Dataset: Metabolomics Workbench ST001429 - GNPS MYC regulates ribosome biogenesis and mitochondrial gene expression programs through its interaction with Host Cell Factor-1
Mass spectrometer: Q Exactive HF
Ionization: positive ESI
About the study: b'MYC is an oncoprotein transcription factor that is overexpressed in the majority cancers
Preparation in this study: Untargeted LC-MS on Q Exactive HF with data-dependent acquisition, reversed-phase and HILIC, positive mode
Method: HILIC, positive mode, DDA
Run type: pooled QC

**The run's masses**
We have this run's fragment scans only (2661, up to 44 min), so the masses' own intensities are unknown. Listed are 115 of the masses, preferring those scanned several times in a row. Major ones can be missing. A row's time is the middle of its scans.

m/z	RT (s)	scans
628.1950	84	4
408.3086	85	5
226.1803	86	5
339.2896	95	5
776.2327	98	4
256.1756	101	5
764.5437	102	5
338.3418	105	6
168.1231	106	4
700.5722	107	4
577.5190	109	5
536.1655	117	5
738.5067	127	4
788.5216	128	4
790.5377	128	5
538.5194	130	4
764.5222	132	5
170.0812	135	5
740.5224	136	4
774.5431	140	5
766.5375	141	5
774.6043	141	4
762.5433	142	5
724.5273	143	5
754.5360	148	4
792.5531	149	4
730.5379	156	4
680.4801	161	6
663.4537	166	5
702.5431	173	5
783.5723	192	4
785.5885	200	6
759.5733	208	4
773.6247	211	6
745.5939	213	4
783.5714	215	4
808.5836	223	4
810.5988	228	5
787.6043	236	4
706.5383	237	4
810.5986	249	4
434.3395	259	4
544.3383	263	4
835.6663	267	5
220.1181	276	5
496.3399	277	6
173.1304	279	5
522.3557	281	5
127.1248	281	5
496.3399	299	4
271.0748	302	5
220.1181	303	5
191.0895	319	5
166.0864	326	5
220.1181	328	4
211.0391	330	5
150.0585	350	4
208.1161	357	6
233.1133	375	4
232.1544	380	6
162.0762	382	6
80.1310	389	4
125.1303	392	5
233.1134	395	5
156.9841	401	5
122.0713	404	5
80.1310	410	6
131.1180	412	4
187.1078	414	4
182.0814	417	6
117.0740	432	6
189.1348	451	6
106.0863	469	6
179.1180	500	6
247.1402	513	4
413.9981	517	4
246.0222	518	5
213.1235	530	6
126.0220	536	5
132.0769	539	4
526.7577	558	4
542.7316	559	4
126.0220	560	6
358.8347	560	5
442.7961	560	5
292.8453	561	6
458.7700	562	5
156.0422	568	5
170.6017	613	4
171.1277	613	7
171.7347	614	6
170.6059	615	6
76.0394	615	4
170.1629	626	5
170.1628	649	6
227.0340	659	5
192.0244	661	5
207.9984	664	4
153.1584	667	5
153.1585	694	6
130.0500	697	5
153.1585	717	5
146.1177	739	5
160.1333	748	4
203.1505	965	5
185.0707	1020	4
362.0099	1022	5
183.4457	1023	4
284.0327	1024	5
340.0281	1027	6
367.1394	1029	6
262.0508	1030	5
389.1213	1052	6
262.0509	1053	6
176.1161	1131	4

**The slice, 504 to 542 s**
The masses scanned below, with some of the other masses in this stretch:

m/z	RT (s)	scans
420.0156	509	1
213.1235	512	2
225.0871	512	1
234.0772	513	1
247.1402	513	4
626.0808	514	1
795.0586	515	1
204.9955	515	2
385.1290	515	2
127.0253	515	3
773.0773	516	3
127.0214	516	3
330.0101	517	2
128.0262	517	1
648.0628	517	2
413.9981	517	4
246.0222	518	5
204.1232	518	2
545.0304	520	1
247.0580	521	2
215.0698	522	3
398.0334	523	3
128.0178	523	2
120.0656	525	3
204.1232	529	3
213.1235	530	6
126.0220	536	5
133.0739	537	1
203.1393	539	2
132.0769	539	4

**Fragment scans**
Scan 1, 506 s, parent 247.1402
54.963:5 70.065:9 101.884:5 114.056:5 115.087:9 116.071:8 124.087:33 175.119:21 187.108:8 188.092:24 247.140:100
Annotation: Likely formula C9H18N4O4 ([M+H]+, ion C9H19N4O4+). Likely class: Carboxylic acids and derivatives.
Peaks:
- 70.065 = C4H8N+
- 114.056 = C5H8NO2+
- 115.087 = C5H11N2O+
- 116.071 = C5H10NO2+
- 124.087 = C6H10N3+
- 175.119 = C6H15N4O2+ (C3H4O2 lost)
- 187.108 = C8H15N2O3+ (CH4N2O lost)
- 188.092 = C8H14NO4+ (CH5N3 lost)
- 247.140 = precursor
Candidates for C9H18N4O4 [M+H]+, with the chance of each:
- 17% CC(O)C(=O)NC(CCCNC(=N)N)C(=O)O (in silico)
- 83% something else

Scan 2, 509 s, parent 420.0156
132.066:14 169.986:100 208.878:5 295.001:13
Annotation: Likely inorganic or metal-containing ion.

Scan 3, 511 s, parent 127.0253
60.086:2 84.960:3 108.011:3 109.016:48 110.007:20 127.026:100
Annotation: The ion is C2H8NO3S+. The selected precursor is its M+1 isotope peak.

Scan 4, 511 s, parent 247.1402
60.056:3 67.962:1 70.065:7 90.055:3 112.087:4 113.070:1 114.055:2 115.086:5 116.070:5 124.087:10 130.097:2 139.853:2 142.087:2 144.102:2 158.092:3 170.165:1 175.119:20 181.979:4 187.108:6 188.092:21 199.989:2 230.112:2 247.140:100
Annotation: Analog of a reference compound (CCC(=O)NC(CCCN=C(N)N)C(=O)O); mass difference +15.9949, +O. That gives C9H18N4O4 ([M+H]+). The formula is firmer than the structure.
Peaks:
- 70.065 = C4H8N+
- 90.055 = C3H8NO2+
- 112.087 = C5H10N3+
- 113.070 = C5H9N2O+
- 115.086 = C5H11N2O+
- 116.070 = C5H10NO2+
- 130.097 = C5H12N3O+
- 142.087 = C7H12NO2+
- 144.102 = C7H14NO2+
- 158.092 = C6H12N3O2+ (C3H7NO2 lost)
- 175.119 = C6H15N4O2+ (C3H4O2 lost)
- 187.108 = C8H15N2O3+ (CH4N2O lost)
- 188.092 = C8H14NO4+ (CH5N3 lost)
- 247.140 = precursor

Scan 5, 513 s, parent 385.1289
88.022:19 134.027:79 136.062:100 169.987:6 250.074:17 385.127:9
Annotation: C14H20N6O5S, seen as [M+H]+; assigned to S-adenosylhomocysteine, Nc1ncnc2c1ncn2C1OC(CSCCC(N)C(=O)O)C(O)C1O. Likely class: 5'-deoxyribonucleosides.
Peaks:
- 88.022 = C3H6NS+
- 134.027 = C4H8NO2S+ (*SCCC(N)C(=O)O)
- 136.062 = C5H6N5+ protonated adenine
- 250.074 = C9H16NO5S+ (*C1OC(CSCCC(N)C(=O)O)C(O)C1O)
- 385.127 = precursor
Candidates for C14H20N6O5S [M+H]+, with the chance of each:
- 91% S-adenosylhomocysteine, Nc1ncnc2c1ncn2C1OC(CSCCC(N)C(=O)O)C(O)C1O
- 9% something else

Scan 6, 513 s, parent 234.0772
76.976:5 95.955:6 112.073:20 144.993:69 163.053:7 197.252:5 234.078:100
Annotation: Ion formula probably C7H17NNaO4S+. Likely class: Organic sulfonic acids and derivatives.
Peaks:
- 112.073 = C4H11NNaO+
- 144.993 = C3H6NaO3S+ (C4H11NO lost)
- 234.078 = precursor
Candidates for C7H17NO4S [M+Na]+, with the chance of each:
- 16% C[N+](C)(CCO)CCCS(=O)(=O)[O-]
- 84% something else

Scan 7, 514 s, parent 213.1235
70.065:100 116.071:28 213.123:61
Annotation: Likely formula C10H16N2O3 ([M+H]+, ion C10H17N2O3+). Likely class: Carboxylic acids and derivatives.
Peaks:
- 70.065 = C4H8N+
- 116.071 = C5H10NO2+ (C5H7NO lost)
- 213.123 = precursor
Candidates for C10H16N2O3 [M+H]+, with the chance of each:
- 40% Pro-Pro, O=C(O)C1CCCN1C(=O)C1CCCN1
- 60% something else

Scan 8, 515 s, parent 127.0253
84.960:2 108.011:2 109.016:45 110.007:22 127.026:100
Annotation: The ion is C2H8NO3S+. The selected precursor is its M+1 isotope peak.

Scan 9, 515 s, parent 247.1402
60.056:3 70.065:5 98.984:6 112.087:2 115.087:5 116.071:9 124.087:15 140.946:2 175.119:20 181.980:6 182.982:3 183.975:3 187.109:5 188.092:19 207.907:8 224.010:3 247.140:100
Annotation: Likely formula C9H18N4O4 ([M+H]+, ion C9H19N4O4+). Likely class: Carboxylic acids and derivatives.
Peaks:
- 70.065 = C4H8N+
- 112.087 = C5H10N3+
- 115.087 = C5H11N2O+
- 116.071 = C5H10NO2+
- 124.087 = C6H10N3+
- 175.119 = C6H15N4O2+ (C3H4O2 lost)
- 188.092 = C8H14NO4+ (CH5N3 lost)
- 247.140 = precursor
Candidates for C9H18N4O4 [M+H]+, with the chance of each:
- 17% CC(O)C(=O)NC(CCCNC(=N)N)C(=O)O (in silico)
- 83% something else

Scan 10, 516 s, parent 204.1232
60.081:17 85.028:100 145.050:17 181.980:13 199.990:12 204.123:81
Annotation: The ion is C9H18NO4+. Likely class: Carboxylic acids and derivatives.
Peaks:
- 60.081 = C3H10N+
- 85.028 = C4H5O2+
- 145.050 = C6H9O4+ (C3H9N lost)
- 204.123 = precursor

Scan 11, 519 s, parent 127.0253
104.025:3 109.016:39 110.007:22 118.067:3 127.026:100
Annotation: Ion formula probably C2H8NO3S+. The selected precursor is its M+1 isotope peak.

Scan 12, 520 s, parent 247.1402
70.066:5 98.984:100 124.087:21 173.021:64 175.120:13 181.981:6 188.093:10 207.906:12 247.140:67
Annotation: The ion is C9H19N4O4+. This scan alone may not settle the call. Some main peaks are unassigned, so the spectrum may be mixed.

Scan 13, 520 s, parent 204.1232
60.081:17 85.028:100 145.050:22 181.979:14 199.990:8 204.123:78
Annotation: The ion is C9H18NO4+. Likely class: Carboxylic acids and derivatives.
Peaks:
- 60.081 = C3H10N+
- 85.028 = C4H5O2+
- 145.050 = C6H9O4+ (C3H9N lost)
- 204.123 = precursor

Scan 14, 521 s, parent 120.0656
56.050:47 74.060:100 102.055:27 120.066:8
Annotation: Likely formula C4H9NO3 ([M+H]+, ion C4H10NO3+). Likely class: Carboxylic acids and derivatives.
Peaks:
- 56.050 = C3H6N+ (CH2O2 + H2O lost)
- 74.060 = C3H8NO+ (CH2O2 lost)
- 102.055 = C4H8NO2+ (H2O lost)
- 120.066 = precursor
Candidates for C4H9NO3 [M+H]+, with the chance of each:
- 16% threonine, CC(O)C(N)C(=O)O
- 84% something else

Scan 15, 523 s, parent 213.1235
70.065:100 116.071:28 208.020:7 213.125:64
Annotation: Likely formula C10H16N2O3 ([M+H]+, ion C10H17N2O3+). Likely class: Carboxylic acids and derivatives.
Peaks:
- 70.065 = C4H8N+
- 116.071 = C5H10NO2+ (C5H7NO lost)
- 213.125 = precursor
Candidates for C10H16N2O3 [M+H]+, with the chance of each:
- 48% Pro-Pro, O=C(O)C1CCCN1C(=O)C1CCCN1
- 52% something else

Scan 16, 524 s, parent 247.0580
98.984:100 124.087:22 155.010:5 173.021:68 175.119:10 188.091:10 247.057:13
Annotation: Tentatively glycero-3-phospho-(1'-glycerol), O=P(O)(OCC(O)CO)OCC(O)CO (C6H15O8P, [M+H]+).
Peaks:
- 98.984 = H4O4P+
- 155.010 = C3H8O5P+ (C3H8O3 lost)
- 173.021 = C3H10O6P+ (C3H6O2 lost)
- 247.057 = precursor
Candidates for C6H15O8P [M+H]+, with the chance of each:
- 59% glycero-3-phospho-(1'-glycerol), O=P(O)(OCC(O)CO)OCC(O)CO
- 14% bis(1,3-dihydroxypropan-2-yl) hydrogen phosphate, O=P(O)(OC(CO)CO)OC(CO)CO
- 7% O=P(O)(OCC(O)CO)OC(CO)CO
- 20% something else

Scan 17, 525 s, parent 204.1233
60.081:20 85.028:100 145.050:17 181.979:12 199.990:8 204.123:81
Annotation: The ion is C9H18NO4+. Likely class: Carboxylic acids and derivatives.
Peaks:
- 60.081 = C3H10N+
- 85.028 = C4H5O2+
- 145.050 = C6H9O4+ (C3H9N lost)
- 204.123 = precursor

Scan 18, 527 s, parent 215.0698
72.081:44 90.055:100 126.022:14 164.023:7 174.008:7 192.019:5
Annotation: Formula candidates: C5H15N2O5S+, score 0.77. The first would be C5H14N2O5S as [M+H]+. If C5H15N2O5S+: fragment formulas: 126.022 C2H8NO3S+, 90.055 C3H8NO2+, 72.081 C4H10N+. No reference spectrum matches.

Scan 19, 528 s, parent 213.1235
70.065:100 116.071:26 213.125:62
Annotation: [M+H]+ of C10H16N2O3; a weak lead is Pro-Pro, O=C(O)C1CCCN1C(=O)C1CCCN1 or something close to it. Likely class: Carboxylic acids and derivatives.
Peaks:
- 70.065 = C4H8N+
- 116.071 = C5H10NO2+ (C5H7NO lost)
- 213.125 = precursor

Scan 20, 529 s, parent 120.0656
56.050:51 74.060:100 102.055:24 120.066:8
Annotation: Likely formula C4H9NO3 ([M+H]+, ion C4H10NO3+). Likely class: Carboxylic acids and derivatives.
Peaks:
- 56.050 = C3H6N+ (CH2O2 + H2O lost)
- 74.060 = C3H8NO+ (CH2O2 lost)
- 102.055 = C4H8NO2+ (H2O lost)
- 120.066 = precursor
Candidates for C4H9NO3 [M+H]+, with the chance of each:
- 16% threonine, CC(O)C(N)C(=O)O
- 84% something else

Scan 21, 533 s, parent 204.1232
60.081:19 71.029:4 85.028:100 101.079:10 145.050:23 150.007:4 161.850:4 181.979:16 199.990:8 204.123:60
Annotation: The ion is C9H18NO4+. Likely class: Carboxylic acids and derivatives.
Peaks:
- 60.081 = C3H10N+
- 85.028 = C4H5O2+
- 145.050 = C6H9O4+ (C3H9N lost)
- 204.123 = precursor

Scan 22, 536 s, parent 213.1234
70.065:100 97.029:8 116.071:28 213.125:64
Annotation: Formula candidates: C10H17N2O3+, score 0.84. The first would be C10H16N2O3 as [M+H]+. If C10H17N2O3+: fragments: 116.071 C5H10NO2+, 97.029 C5H5O2+, 70.065 C4H8N+. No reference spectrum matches.

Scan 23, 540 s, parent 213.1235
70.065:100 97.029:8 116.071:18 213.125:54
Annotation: Formula candidates: C10H17N2O3+, score 0.79. The first would be C10H16N2O3 as [M+H]+. If C10H17N2O3+: assigned product ions: 116.071 C5H10NO2+, 97.029 C5H5O2+, 70.065 C4H8N+. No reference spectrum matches.

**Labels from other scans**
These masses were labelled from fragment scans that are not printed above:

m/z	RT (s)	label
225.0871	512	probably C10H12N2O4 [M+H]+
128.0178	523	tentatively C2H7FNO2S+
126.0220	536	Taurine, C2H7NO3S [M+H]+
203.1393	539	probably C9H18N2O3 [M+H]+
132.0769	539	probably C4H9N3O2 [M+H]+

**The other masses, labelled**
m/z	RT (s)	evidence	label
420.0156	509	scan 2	probably an inorganic or metal-containing ion
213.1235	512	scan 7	probably C10H16N2O3 [M+H]+
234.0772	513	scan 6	tentatively C7H17NNaO4S+
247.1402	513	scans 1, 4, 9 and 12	probably C9H18N4O4 [M+H]+
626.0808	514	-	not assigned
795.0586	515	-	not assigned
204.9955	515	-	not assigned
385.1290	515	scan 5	S-adenosylhomocysteine, C14H20N6O5S [M+H]+
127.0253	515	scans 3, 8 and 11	perhaps an isotope peak of C2H8NO3S+
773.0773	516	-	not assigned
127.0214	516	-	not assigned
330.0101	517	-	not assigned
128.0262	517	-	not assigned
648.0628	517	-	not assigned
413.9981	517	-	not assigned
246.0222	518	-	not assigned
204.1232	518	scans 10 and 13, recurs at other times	C9H18NO4+ (perhaps background, or a peak's tail)
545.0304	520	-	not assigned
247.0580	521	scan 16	tentatively glycero-3-phospho-(1'-glycerol), C6H15O8P [M+H]+
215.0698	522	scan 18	not assigned
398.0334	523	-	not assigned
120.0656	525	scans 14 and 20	probably C4H9NO3 [M+H]+
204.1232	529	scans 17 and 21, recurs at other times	C9H18NO4+ (perhaps background, or a peak's tail)
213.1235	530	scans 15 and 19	tentatively Pro-Pro or an isomer, C10H16N2O3 [M+H]+
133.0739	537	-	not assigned